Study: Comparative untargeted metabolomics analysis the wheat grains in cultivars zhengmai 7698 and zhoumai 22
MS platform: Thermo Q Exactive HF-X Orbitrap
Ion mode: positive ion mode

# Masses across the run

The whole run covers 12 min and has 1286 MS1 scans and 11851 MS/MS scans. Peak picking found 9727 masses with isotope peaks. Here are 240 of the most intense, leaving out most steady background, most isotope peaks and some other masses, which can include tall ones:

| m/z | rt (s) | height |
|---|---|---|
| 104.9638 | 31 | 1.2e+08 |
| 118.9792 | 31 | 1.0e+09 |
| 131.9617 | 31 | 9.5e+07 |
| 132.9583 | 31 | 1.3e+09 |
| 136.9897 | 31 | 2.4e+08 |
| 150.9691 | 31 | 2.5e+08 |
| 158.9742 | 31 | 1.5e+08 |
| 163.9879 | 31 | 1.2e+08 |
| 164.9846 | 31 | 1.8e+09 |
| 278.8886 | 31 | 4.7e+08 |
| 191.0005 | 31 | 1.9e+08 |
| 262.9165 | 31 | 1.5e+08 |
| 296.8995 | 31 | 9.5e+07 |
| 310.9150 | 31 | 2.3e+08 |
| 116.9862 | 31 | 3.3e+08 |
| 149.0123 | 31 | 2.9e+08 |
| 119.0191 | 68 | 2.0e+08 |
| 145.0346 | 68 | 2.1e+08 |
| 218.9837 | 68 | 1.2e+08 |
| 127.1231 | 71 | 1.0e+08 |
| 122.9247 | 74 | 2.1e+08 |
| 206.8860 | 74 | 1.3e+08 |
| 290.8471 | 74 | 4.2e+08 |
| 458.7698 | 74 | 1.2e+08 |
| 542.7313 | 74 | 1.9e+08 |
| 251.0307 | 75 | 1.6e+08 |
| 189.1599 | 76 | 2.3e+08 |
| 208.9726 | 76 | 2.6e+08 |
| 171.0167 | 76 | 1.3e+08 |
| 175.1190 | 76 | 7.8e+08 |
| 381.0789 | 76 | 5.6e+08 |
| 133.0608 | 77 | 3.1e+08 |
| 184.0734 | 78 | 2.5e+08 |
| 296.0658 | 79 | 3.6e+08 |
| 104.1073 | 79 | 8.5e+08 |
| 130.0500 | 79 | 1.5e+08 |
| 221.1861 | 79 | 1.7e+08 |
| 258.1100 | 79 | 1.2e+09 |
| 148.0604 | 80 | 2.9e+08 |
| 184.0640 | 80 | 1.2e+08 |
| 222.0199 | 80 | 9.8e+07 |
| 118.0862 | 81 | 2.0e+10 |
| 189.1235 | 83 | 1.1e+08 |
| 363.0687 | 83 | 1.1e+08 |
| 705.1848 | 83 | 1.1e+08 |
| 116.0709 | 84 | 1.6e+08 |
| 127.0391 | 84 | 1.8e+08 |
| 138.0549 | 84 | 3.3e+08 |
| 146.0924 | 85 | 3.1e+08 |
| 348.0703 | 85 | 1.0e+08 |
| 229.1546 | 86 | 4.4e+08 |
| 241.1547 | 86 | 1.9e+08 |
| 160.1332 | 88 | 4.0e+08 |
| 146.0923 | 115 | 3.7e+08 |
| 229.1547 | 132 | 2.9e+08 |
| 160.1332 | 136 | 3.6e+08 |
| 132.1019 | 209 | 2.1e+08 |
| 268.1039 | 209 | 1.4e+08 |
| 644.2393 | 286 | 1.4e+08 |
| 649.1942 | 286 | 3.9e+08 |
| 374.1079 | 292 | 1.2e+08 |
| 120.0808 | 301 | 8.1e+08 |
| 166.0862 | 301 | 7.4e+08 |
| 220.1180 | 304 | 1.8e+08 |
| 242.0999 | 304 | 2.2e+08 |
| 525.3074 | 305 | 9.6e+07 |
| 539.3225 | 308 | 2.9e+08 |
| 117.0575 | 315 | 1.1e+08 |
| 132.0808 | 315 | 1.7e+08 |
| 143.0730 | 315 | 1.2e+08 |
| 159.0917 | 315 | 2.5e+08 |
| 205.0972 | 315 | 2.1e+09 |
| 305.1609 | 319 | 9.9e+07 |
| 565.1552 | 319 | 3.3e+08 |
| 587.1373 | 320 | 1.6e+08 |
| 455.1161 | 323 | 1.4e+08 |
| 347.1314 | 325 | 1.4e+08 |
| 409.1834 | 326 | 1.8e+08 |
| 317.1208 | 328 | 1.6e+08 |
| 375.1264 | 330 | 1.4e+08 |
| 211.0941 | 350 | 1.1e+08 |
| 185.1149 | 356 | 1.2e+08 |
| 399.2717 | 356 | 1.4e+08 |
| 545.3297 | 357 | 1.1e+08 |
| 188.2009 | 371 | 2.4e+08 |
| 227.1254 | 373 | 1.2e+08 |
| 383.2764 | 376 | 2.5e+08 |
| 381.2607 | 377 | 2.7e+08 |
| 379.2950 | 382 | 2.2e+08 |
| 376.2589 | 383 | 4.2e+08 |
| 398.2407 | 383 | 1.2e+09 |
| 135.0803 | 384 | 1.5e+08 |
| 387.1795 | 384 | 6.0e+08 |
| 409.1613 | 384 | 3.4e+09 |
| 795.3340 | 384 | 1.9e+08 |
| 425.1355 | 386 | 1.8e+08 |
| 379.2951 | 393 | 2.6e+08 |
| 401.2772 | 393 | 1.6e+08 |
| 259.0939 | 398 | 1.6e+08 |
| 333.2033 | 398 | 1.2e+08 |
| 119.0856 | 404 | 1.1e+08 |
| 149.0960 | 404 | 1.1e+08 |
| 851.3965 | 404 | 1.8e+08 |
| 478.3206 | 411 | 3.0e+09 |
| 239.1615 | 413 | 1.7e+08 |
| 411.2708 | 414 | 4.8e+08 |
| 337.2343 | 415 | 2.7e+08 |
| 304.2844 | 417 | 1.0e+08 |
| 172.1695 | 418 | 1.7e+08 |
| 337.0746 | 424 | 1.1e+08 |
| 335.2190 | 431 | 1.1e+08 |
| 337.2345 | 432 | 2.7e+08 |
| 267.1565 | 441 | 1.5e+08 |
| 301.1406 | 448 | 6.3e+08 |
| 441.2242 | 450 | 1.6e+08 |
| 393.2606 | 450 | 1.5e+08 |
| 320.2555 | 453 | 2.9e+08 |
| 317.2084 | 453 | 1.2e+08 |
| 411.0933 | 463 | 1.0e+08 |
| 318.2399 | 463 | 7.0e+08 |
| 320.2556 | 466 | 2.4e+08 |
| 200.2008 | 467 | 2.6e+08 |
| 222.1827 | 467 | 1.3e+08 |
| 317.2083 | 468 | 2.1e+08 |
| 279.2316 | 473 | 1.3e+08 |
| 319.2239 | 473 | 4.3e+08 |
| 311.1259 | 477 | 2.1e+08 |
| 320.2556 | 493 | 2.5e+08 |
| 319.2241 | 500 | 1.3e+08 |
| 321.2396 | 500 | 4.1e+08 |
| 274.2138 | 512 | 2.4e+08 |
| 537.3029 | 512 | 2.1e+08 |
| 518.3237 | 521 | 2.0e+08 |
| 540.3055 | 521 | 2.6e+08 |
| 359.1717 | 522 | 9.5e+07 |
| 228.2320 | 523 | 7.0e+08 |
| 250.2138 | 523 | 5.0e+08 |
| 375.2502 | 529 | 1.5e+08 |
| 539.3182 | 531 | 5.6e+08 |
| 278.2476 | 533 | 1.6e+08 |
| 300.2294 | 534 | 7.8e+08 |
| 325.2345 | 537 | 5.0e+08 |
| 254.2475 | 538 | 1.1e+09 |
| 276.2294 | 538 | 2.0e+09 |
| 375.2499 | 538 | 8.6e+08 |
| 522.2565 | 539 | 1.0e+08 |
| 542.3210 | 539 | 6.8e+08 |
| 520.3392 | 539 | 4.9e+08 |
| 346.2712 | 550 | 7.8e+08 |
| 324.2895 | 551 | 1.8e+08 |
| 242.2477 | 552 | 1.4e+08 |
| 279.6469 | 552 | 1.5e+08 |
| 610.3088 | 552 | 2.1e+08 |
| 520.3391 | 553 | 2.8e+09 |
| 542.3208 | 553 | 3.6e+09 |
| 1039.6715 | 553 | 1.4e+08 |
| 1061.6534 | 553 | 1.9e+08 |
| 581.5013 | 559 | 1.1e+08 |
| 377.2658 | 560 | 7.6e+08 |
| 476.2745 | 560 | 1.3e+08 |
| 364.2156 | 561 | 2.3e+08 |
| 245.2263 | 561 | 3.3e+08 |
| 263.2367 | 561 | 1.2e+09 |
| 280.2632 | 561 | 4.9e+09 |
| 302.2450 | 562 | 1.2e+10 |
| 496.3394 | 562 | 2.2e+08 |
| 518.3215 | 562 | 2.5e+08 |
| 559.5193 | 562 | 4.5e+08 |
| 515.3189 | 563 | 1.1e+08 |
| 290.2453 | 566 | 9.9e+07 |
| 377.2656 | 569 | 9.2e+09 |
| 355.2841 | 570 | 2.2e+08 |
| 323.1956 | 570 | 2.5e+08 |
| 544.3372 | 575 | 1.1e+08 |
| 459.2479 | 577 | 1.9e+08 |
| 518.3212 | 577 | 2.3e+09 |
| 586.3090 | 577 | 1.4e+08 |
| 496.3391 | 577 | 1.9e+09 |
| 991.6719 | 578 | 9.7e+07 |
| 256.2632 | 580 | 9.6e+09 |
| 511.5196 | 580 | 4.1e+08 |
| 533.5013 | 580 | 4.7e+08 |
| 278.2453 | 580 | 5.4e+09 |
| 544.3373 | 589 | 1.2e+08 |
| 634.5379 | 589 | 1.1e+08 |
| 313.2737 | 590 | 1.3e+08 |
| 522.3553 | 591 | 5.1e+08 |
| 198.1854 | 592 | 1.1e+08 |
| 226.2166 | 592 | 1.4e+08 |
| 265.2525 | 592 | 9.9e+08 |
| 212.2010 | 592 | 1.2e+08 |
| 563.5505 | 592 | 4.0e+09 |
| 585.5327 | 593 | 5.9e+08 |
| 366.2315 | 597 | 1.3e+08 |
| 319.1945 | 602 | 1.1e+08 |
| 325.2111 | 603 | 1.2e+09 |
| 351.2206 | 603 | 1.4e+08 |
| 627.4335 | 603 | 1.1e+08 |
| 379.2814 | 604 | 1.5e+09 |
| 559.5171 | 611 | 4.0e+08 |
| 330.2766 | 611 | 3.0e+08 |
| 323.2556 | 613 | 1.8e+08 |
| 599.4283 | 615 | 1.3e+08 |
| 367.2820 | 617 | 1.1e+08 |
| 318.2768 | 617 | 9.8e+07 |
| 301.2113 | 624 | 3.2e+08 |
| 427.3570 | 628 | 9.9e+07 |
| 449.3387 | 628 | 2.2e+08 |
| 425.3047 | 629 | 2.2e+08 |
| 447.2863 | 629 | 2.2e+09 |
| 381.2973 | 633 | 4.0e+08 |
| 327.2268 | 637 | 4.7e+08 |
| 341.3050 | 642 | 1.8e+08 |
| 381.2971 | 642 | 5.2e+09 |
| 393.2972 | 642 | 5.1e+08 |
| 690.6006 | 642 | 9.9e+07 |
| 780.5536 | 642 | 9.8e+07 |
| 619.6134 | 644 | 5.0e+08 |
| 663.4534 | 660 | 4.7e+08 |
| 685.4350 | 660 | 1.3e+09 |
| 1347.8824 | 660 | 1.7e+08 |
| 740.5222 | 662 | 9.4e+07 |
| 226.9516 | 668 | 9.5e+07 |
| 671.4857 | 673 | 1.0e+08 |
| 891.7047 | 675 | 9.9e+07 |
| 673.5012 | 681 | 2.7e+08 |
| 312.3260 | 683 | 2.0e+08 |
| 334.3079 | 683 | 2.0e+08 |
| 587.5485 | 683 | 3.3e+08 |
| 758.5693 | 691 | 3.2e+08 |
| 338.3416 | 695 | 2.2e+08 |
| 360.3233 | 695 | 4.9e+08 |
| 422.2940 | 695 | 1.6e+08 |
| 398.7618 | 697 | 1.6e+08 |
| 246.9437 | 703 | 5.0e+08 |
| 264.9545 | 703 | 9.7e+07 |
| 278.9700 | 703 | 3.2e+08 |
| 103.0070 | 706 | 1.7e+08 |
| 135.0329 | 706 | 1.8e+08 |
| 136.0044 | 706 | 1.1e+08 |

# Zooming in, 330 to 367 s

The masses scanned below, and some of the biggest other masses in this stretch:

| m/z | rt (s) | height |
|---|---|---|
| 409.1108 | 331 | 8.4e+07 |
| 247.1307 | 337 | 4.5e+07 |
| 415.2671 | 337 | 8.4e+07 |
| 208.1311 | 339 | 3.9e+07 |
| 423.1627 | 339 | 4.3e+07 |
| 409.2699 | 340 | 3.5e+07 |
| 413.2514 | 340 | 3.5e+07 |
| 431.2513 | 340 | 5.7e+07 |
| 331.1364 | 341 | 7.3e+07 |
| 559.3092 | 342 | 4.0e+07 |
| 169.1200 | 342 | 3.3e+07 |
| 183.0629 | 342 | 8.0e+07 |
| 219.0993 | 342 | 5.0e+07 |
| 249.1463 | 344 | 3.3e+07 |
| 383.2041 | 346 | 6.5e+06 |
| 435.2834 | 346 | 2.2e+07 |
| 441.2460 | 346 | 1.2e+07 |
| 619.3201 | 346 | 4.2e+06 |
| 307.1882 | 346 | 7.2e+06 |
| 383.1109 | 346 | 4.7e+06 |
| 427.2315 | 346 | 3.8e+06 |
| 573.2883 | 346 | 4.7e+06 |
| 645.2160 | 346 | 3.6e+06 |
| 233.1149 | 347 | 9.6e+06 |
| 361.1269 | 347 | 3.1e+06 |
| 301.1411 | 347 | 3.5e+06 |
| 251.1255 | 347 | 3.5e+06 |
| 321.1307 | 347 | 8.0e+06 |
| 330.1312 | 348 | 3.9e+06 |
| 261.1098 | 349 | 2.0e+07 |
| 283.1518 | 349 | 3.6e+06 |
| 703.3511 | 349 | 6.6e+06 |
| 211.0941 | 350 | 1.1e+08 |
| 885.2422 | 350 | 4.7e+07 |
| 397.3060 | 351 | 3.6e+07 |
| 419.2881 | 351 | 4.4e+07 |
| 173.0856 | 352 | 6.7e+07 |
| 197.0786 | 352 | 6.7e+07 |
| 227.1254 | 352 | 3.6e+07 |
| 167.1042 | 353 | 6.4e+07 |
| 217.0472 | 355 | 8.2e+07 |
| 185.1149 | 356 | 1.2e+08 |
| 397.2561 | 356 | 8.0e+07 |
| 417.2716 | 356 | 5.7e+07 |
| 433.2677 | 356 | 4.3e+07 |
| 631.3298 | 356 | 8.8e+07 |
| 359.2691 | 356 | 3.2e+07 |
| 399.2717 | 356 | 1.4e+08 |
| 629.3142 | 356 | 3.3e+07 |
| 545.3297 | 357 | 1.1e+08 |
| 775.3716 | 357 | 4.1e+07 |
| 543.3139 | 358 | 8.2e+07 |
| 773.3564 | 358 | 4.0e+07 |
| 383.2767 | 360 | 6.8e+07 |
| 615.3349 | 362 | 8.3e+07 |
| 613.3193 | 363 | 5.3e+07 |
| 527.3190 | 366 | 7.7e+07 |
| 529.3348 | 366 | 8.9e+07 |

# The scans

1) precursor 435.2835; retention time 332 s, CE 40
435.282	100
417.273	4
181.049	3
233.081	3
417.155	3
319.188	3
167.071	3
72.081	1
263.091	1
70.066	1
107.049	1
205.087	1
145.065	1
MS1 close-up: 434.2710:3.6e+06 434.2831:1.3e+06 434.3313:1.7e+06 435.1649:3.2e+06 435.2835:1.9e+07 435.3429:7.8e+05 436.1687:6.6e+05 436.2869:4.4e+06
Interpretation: Likely formula C22H40N2O5 ([M+Na]+, ion C22H40N2NaO5+). This ion alone may not settle the call. Confidence 0.87.
Annotated peaks: 70.066 C4H8N+ | 72.081 C4H10N+ | 107.049 C7H7O+ | 145.065 C10H9O+ | 167.071 C9H11O3+ | 181.049 C9H9O4+ | 205.087 C12H13O3+ | 233.081 C13H13O4+ | 319.188 C17H28NaO4+ | 417.273 C22H38N2NaO4+ (loss of H2O) | 435.282 C22H40N2NaO5+ (precursor)

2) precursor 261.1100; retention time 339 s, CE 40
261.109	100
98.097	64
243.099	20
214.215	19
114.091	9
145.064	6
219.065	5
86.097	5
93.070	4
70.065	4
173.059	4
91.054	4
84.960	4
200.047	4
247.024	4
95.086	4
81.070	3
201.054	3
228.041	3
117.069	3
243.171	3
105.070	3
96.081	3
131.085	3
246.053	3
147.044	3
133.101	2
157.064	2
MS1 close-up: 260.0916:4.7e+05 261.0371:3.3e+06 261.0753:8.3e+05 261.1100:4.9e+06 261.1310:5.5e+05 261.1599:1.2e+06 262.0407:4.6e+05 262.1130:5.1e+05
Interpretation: Fragments with one fitting formula: 114.091 C6H12NO+, 98.097 C6H12N+, 95.086 C7H11+, 93.070 C7H9+, 91.054 C7H7+, 86.097 C5H12N+, 81.070 C6H9+, 70.065 C4H8N+. No formula scored well. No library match. The spectrum may be mixed.

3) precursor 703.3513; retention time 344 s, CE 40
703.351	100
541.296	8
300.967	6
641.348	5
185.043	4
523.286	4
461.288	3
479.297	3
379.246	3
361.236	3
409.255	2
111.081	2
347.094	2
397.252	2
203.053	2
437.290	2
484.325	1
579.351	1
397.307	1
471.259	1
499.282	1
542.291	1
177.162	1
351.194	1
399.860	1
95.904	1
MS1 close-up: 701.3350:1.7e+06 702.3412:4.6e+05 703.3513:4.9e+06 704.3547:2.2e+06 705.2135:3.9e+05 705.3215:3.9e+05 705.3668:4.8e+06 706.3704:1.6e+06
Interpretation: Mass differences fit C12H20O10 to 379.246. Fragments with one fitting formula: 111.081 C7H11O+. No formula scored well. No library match.

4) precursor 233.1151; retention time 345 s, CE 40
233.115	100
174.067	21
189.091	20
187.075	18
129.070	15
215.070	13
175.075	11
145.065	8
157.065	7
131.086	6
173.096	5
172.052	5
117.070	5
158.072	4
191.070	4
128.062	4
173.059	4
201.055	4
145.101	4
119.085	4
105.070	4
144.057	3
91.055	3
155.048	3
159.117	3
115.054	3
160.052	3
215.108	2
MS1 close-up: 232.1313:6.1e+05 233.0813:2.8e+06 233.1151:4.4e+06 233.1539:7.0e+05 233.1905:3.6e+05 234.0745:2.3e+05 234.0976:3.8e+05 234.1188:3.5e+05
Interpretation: Fragments with one fitting formula: 158.072 C9H8N3+, 119.085 C9H11+, 105.070 C8H9+, 91.055 C7H7+. Commonly read as 91.055 (benzyl or tropylium), though other structures fit. No formula scored well. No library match.

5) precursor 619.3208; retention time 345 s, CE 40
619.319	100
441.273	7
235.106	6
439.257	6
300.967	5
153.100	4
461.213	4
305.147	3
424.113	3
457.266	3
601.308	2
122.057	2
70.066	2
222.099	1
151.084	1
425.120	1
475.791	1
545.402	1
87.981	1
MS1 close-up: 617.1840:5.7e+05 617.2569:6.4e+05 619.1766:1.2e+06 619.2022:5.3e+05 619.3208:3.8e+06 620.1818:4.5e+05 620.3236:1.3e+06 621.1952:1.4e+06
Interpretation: Fragments with one fitting formula: 70.066 C4H8N+. Commonly read as 70.066 (proline immonium), though other structures fit. No formula scored well. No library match.

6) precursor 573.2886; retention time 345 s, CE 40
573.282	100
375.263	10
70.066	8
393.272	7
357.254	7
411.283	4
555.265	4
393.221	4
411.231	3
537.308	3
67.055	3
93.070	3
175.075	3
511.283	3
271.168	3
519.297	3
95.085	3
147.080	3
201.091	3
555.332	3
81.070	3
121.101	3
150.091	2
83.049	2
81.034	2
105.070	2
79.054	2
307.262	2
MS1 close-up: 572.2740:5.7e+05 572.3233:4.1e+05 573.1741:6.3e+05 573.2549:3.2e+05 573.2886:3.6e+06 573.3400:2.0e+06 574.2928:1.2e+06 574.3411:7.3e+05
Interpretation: Fragments with one fitting formula: 105.070 C8H9+, 95.085 C7H11+, 93.070 C7H9+, 83.049 C5H7O+, 81.070 C6H9+, 81.034 C5H5O+, 79.054 C6H7+, 70.066 C4H8N+, 67.055 C5H7+. Commonly read as 70.066 (proline immonium), though other structures fit. No formula scored well. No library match.

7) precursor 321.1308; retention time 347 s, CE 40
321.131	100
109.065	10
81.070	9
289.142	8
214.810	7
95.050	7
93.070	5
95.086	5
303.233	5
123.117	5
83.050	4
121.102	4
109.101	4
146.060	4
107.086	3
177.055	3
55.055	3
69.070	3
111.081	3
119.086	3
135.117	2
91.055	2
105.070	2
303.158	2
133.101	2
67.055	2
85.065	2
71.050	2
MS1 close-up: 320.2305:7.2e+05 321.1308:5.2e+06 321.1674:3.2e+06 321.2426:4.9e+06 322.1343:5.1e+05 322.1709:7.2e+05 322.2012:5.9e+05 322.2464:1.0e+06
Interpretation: Likely formula C15H22O6 ([M+Na]+, ion C15H22NaO6+). Confidence 0.77. The spectrum may be mixed.
Annotated peaks: 55.055 C4H7+ | 67.055 C5H7+ | 69.070 C5H9+ | 71.050 C4H7O+ | 81.070 C6H9+ | 83.050 C5H7O+ | 85.065 C5H9O+ | 91.055 C7H7+ | 93.070 C7H9+ | 95.050 C6H7O+ | 95.086 C7H11+ | 105.070 C8H9+ | 107.086 C8H11+ | 109.065 C7H9O+ | 109.101 C8H13+ | 111.081 C7H11O+ | 119.086 C9H11+ | 121.102 C9H13+ | 123.117 C9H15+ | 133.101 C10H13+ | 135.117 C10H15+ | 177.055 C10H9O3+ | 321.131 C15H22NaO6+ (precursor)

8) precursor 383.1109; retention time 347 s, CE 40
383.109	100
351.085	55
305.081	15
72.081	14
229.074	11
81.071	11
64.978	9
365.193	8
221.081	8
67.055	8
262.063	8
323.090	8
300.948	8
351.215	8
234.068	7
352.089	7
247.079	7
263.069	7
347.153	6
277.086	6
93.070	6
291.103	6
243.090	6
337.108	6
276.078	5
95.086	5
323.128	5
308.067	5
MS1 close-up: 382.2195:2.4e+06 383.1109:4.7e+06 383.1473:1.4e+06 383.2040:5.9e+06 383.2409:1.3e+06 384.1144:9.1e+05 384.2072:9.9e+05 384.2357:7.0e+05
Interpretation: Best ion formula, uncertain: C21H19O7+. A better scan would help confirm this. The spectrum may be mixed.

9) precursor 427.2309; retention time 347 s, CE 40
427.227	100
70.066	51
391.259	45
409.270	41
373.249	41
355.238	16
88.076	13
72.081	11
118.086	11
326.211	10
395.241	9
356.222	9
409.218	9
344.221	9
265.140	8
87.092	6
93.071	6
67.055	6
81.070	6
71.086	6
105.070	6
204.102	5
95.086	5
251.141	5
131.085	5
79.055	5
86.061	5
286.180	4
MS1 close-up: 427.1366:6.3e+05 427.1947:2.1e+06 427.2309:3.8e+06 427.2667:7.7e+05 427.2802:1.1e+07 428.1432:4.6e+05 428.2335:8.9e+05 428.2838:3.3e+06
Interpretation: Fragments with one fitting formula: 131.085 C10H11+, 118.086 C5H12NO2+, 105.070 C8H9+, 95.086 C7H11+, 93.071 C7H9+, 88.076 C4H10NO+, 87.092 C4H11N2+, 86.061 C4H8NO+, 81.070 C6H9+, 79.055 C6H7+, 72.081 C4H10N+, 71.086 C5H11+, 70.066 C4H8N+, 67.055 C5H7+. Commonly read as 70.066 (proline immonium), though other structures fit. No formula scored well. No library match. The spectrum may be mixed.

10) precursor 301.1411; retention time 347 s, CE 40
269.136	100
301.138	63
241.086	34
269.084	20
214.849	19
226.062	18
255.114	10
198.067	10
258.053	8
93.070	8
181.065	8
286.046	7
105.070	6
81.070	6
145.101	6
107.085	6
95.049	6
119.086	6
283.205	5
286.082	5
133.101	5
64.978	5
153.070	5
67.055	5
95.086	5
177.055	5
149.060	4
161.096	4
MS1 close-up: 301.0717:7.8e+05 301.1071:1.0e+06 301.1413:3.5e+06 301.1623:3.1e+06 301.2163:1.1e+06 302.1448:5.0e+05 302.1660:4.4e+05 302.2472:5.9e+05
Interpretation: Fragments with one fitting formula: 133.101 C10H13+, 119.086 C9H11+, 107.085 C8H11+, 105.070 C8H9+, 95.049 C6H7O+, 93.070 C7H9+, 81.070 C6H9+. No formula scored well. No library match. The spectrum may be mixed.

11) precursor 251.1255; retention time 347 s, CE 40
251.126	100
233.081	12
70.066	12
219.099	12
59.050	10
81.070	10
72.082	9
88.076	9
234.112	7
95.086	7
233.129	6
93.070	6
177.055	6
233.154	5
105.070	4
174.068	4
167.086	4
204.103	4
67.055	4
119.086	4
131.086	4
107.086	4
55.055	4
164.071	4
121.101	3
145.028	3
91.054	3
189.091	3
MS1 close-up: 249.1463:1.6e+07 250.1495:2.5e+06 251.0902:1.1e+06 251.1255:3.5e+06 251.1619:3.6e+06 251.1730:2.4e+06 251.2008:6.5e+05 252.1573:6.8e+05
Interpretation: Mass differences fit CH4O to 219.099. Fragments with one fitting formula: 121.101 C9H13+, 107.086 C8H11+, 95.086 C7H11+, 93.070 C7H9+, 88.076 C4H10NO+, 81.070 C6H9+, 72.082 C4H10N+, 70.066 C4H8N+, 67.055 C5H7+, 55.055 C4H7+. Commonly read as 70.066 (proline immonium), though other structures fit. No formula scored well. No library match. The spectrum may be mixed.

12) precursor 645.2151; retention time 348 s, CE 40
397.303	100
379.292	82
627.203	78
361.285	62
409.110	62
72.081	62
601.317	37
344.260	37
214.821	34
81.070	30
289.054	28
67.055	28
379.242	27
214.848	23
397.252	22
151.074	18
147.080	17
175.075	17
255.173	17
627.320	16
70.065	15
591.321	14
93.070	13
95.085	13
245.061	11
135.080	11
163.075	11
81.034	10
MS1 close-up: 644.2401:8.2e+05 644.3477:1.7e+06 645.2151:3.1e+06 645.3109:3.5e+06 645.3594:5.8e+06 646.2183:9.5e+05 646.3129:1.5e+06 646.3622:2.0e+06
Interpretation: Fragments with one fitting formula: 95.085 C7H11+, 93.070 C7H9+, 81.070 C6H9+, 81.034 C5H5O+, 72.081 C4H10N+, 70.065 C4H8N+, 67.055 C5H7+. Commonly read as 70.065 (proline immonium), though other structures fit. No formula scored well. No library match. The spectrum may be mixed.

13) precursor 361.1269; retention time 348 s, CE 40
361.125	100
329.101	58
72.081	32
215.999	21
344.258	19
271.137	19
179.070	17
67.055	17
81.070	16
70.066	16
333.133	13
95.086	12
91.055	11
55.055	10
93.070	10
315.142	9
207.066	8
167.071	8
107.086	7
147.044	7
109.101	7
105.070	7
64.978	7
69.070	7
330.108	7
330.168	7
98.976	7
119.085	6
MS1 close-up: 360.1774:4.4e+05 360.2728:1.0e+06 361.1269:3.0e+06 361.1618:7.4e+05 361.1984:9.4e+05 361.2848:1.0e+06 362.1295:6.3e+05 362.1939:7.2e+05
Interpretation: Mass differences fit CH4O to 329.101. Fragments with one fitting formula: 119.085 C9H11+, 109.101 C8H13+, 107.086 C8H11+, 105.070 C8H9+, 95.086 C7H11+, 93.070 C7H9+, 91.055 C7H7+, 81.070 C6H9+, 72.081 C4H10N+, 70.066 C4H8N+, 69.070 C5H9+, 67.055 C5H7+, 55.055 C4H7+. Commonly read as 91.055 (benzyl or tropylium), 70.066 (proline immonium), though other structures fit. No formula scored well. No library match. The spectrum may be mixed.

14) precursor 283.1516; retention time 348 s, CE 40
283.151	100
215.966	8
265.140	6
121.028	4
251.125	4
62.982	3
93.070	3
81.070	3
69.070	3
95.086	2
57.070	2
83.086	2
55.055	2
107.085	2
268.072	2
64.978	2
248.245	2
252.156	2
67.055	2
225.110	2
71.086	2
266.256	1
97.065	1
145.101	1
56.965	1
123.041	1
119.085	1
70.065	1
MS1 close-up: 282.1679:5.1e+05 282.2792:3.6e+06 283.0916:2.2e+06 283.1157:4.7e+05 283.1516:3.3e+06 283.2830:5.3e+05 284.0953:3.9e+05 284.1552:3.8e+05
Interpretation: Mass differences fit CH4O to 251.125. Fragments with one fitting formula: 119.085 C9H11+, 107.085 C8H11+, 97.065 C6H9O+, 95.086 C7H11+, 93.070 C7H9+, 83.086 C6H11+, 81.070 C6H9+, 71.086 C5H11+, 70.065 C4H8N+, 69.070 C5H9+, 67.055 C5H7+, 57.070 C4H9+, 55.055 C4H7+. No formula scored well. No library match. The spectrum may be mixed.

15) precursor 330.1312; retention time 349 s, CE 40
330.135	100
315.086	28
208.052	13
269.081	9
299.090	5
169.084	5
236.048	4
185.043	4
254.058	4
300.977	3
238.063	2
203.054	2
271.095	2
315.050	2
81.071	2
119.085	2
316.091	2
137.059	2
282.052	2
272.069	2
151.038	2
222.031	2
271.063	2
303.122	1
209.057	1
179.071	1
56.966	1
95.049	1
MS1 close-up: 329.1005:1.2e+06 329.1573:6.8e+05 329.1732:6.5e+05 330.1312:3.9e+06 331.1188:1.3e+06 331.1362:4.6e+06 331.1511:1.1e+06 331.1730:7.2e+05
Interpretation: Mass differences fit CH5N to 299.090. Fragments with one fitting formula: 119.085 C9H11+, 81.071 C6H9+. No formula scored well. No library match.

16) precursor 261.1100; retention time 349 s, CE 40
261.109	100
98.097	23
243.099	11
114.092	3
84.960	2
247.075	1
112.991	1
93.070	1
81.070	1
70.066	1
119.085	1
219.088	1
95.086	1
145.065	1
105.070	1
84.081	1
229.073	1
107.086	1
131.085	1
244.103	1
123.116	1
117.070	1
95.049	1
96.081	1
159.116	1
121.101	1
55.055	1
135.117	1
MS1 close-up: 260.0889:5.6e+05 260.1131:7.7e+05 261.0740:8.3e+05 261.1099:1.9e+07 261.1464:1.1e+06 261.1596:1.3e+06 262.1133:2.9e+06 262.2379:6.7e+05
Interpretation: Mass differences fit H2O to 243.099. Fragments with one fitting formula: 114.092 C6H12NO+, 98.097 C6H12N+, 93.070 C7H9+. No formula scored well. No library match.

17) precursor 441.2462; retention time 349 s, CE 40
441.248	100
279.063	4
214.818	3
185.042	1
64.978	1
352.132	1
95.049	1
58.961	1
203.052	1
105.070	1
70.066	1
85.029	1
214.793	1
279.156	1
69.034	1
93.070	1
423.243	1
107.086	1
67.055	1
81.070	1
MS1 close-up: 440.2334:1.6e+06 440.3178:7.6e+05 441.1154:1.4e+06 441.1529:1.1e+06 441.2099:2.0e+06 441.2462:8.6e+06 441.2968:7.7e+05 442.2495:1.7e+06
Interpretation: Fragments with one fitting formula: 107.086 C8H11+, 105.070 C8H9+, 95.049 C6H7O+, 93.070 C7H9+, 85.029 C4H5O2+, 81.070 C6H9+, 70.066 C4H8N+, 69.034 C4H5O+, 67.055 C5H7+. Commonly read as 70.066 (proline immonium), though other structures fit. No formula scored well. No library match.

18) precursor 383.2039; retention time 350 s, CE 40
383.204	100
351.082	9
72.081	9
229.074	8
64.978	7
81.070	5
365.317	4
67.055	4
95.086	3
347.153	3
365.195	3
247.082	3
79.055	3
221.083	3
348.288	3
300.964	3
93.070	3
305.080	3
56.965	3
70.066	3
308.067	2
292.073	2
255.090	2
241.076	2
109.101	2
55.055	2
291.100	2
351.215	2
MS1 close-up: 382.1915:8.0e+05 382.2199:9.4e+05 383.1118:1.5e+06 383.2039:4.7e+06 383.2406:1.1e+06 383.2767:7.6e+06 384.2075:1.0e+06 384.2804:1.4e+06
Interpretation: Mass differences fit H2O to 365.195. Fragments with one fitting formula: 109.101 C8H13+, 95.086 C7H11+, 93.070 C7H9+, 81.070 C6H9+, 79.055 C6H7+, 72.081 C4H10N+, 70.066 C4H8N+, 67.055 C5H7+, 55.055 C4H7+. Commonly read as 70.066 (proline immonium), though other structures fit. No formula scored well. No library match. The spectrum may be mixed.

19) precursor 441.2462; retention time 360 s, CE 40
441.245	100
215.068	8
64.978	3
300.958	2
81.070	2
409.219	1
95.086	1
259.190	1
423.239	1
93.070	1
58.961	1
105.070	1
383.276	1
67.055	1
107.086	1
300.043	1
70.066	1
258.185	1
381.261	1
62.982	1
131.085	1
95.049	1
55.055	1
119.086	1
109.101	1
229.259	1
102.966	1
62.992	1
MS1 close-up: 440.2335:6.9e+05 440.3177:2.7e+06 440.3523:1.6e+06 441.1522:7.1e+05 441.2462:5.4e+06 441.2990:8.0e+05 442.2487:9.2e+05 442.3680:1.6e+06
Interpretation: Best ion formula, uncertain: C21H38NaO8+. This ion alone may not settle the call. Confidence 0.53.
Annotated peaks: 55.055 C4H7+ | 67.055 C5H7+ | 81.070 C6H9+ | 93.070 C7H9+ | 95.049 C6H7O+ | 95.086 C7H11+ | 105.070 C8H9+ | 107.086 C8H11+ | 109.101 C8H13+ | 119.086 C9H11+ | 131.085 C10H11+ | 259.190 C14H27O4+ | 441.245 C21H38NaO8+ (precursor)

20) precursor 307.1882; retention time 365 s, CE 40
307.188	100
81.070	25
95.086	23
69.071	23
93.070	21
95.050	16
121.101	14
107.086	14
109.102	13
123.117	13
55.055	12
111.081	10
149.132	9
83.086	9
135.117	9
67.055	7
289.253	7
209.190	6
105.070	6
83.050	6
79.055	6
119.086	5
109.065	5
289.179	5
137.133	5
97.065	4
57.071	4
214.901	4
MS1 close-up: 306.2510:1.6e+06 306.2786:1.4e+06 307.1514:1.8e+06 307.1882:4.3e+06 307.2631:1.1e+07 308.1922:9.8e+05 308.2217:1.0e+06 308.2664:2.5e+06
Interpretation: Fragments with one fitting formula: 149.132 C11H17+, 137.133 C10H17+, 135.117 C10H15+, 123.117 C9H15+, 121.101 C9H13+, 111.081 C7H11O+, 109.102 C8H13+, 109.065 C7H9O+, 107.086 C8H11+, 105.070 C8H9+, 97.065 C6H9O+, 95.086 C7H11+, 95.050 C6H7O+, 93.070 C7H9+, 83.086 C6H11+, 83.050 C5H7O+, 81.070 C6H9+, 79.055 C6H7+, 69.071 C5H9+, 67.055 C5H7+, 55.055 C4H7+. No formula scored well. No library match. The spectrum may be mixed.

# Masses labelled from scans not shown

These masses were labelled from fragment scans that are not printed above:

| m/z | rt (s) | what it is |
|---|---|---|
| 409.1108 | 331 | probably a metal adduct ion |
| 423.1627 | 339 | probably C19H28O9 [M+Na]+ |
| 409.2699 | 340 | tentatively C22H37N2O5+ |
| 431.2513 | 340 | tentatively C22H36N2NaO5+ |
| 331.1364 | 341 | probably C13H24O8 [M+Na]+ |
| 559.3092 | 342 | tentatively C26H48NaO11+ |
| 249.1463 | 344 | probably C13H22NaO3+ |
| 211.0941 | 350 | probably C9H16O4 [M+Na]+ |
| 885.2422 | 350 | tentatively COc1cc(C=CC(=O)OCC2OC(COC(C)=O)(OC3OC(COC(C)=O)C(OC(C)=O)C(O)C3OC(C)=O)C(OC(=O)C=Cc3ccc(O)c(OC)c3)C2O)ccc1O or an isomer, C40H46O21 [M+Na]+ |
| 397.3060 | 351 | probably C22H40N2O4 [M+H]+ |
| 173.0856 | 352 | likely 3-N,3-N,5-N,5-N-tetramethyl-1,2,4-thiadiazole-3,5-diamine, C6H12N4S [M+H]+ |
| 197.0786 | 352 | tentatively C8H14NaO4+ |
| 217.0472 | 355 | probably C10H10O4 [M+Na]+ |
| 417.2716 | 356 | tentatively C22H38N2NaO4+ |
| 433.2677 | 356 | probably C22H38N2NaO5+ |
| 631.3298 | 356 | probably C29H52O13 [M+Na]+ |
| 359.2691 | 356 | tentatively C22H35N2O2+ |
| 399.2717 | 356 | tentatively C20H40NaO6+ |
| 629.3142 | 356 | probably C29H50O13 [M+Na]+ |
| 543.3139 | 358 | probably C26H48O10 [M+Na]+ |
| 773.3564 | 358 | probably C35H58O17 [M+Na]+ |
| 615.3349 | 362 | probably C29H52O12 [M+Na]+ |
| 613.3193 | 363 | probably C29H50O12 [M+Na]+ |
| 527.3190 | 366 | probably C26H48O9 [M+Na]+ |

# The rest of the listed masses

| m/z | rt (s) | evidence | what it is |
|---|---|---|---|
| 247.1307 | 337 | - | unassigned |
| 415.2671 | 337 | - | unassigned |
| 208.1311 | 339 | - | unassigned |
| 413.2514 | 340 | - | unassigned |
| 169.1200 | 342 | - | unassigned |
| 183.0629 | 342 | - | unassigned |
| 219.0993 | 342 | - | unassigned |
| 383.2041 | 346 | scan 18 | unassigned |
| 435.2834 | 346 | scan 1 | probably C22H40N2O5 [M+Na]+ |
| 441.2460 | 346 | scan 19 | tentatively C21H38NaO8+ |
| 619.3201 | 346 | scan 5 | unassigned |
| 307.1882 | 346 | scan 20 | unassigned |
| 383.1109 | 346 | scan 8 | tentatively C21H19O7+ (the spectrum may be mixed) |
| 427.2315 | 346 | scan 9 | unassigned |
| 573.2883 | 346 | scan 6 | unassigned |
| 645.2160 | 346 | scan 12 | unassigned |
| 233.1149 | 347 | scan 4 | unassigned |
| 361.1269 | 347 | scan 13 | unassigned |
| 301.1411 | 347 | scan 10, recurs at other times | unassigned (perhaps background, or a peak's tail) |
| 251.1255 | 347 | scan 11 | unassigned |
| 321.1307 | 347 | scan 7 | probably C15H22O6 [M+Na]+ (the spectrum may be mixed) |
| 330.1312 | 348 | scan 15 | unassigned |
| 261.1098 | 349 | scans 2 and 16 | unassigned |
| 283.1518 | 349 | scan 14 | unassigned |
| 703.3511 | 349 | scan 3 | unassigned |
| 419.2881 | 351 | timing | probably [M+Na]+ of the molecule that gives 397.3060 (C22H40N2O4) |
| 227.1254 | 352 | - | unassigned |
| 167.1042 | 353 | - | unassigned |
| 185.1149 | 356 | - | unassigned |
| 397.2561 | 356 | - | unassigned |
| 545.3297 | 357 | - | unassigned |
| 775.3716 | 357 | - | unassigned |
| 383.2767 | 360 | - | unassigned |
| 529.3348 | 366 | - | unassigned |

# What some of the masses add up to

- At 351 s, 2 masses probably come from one molecule, C22H40N2O4: 397.3060 [M+H]+ and 419.2881 [M+Na]+.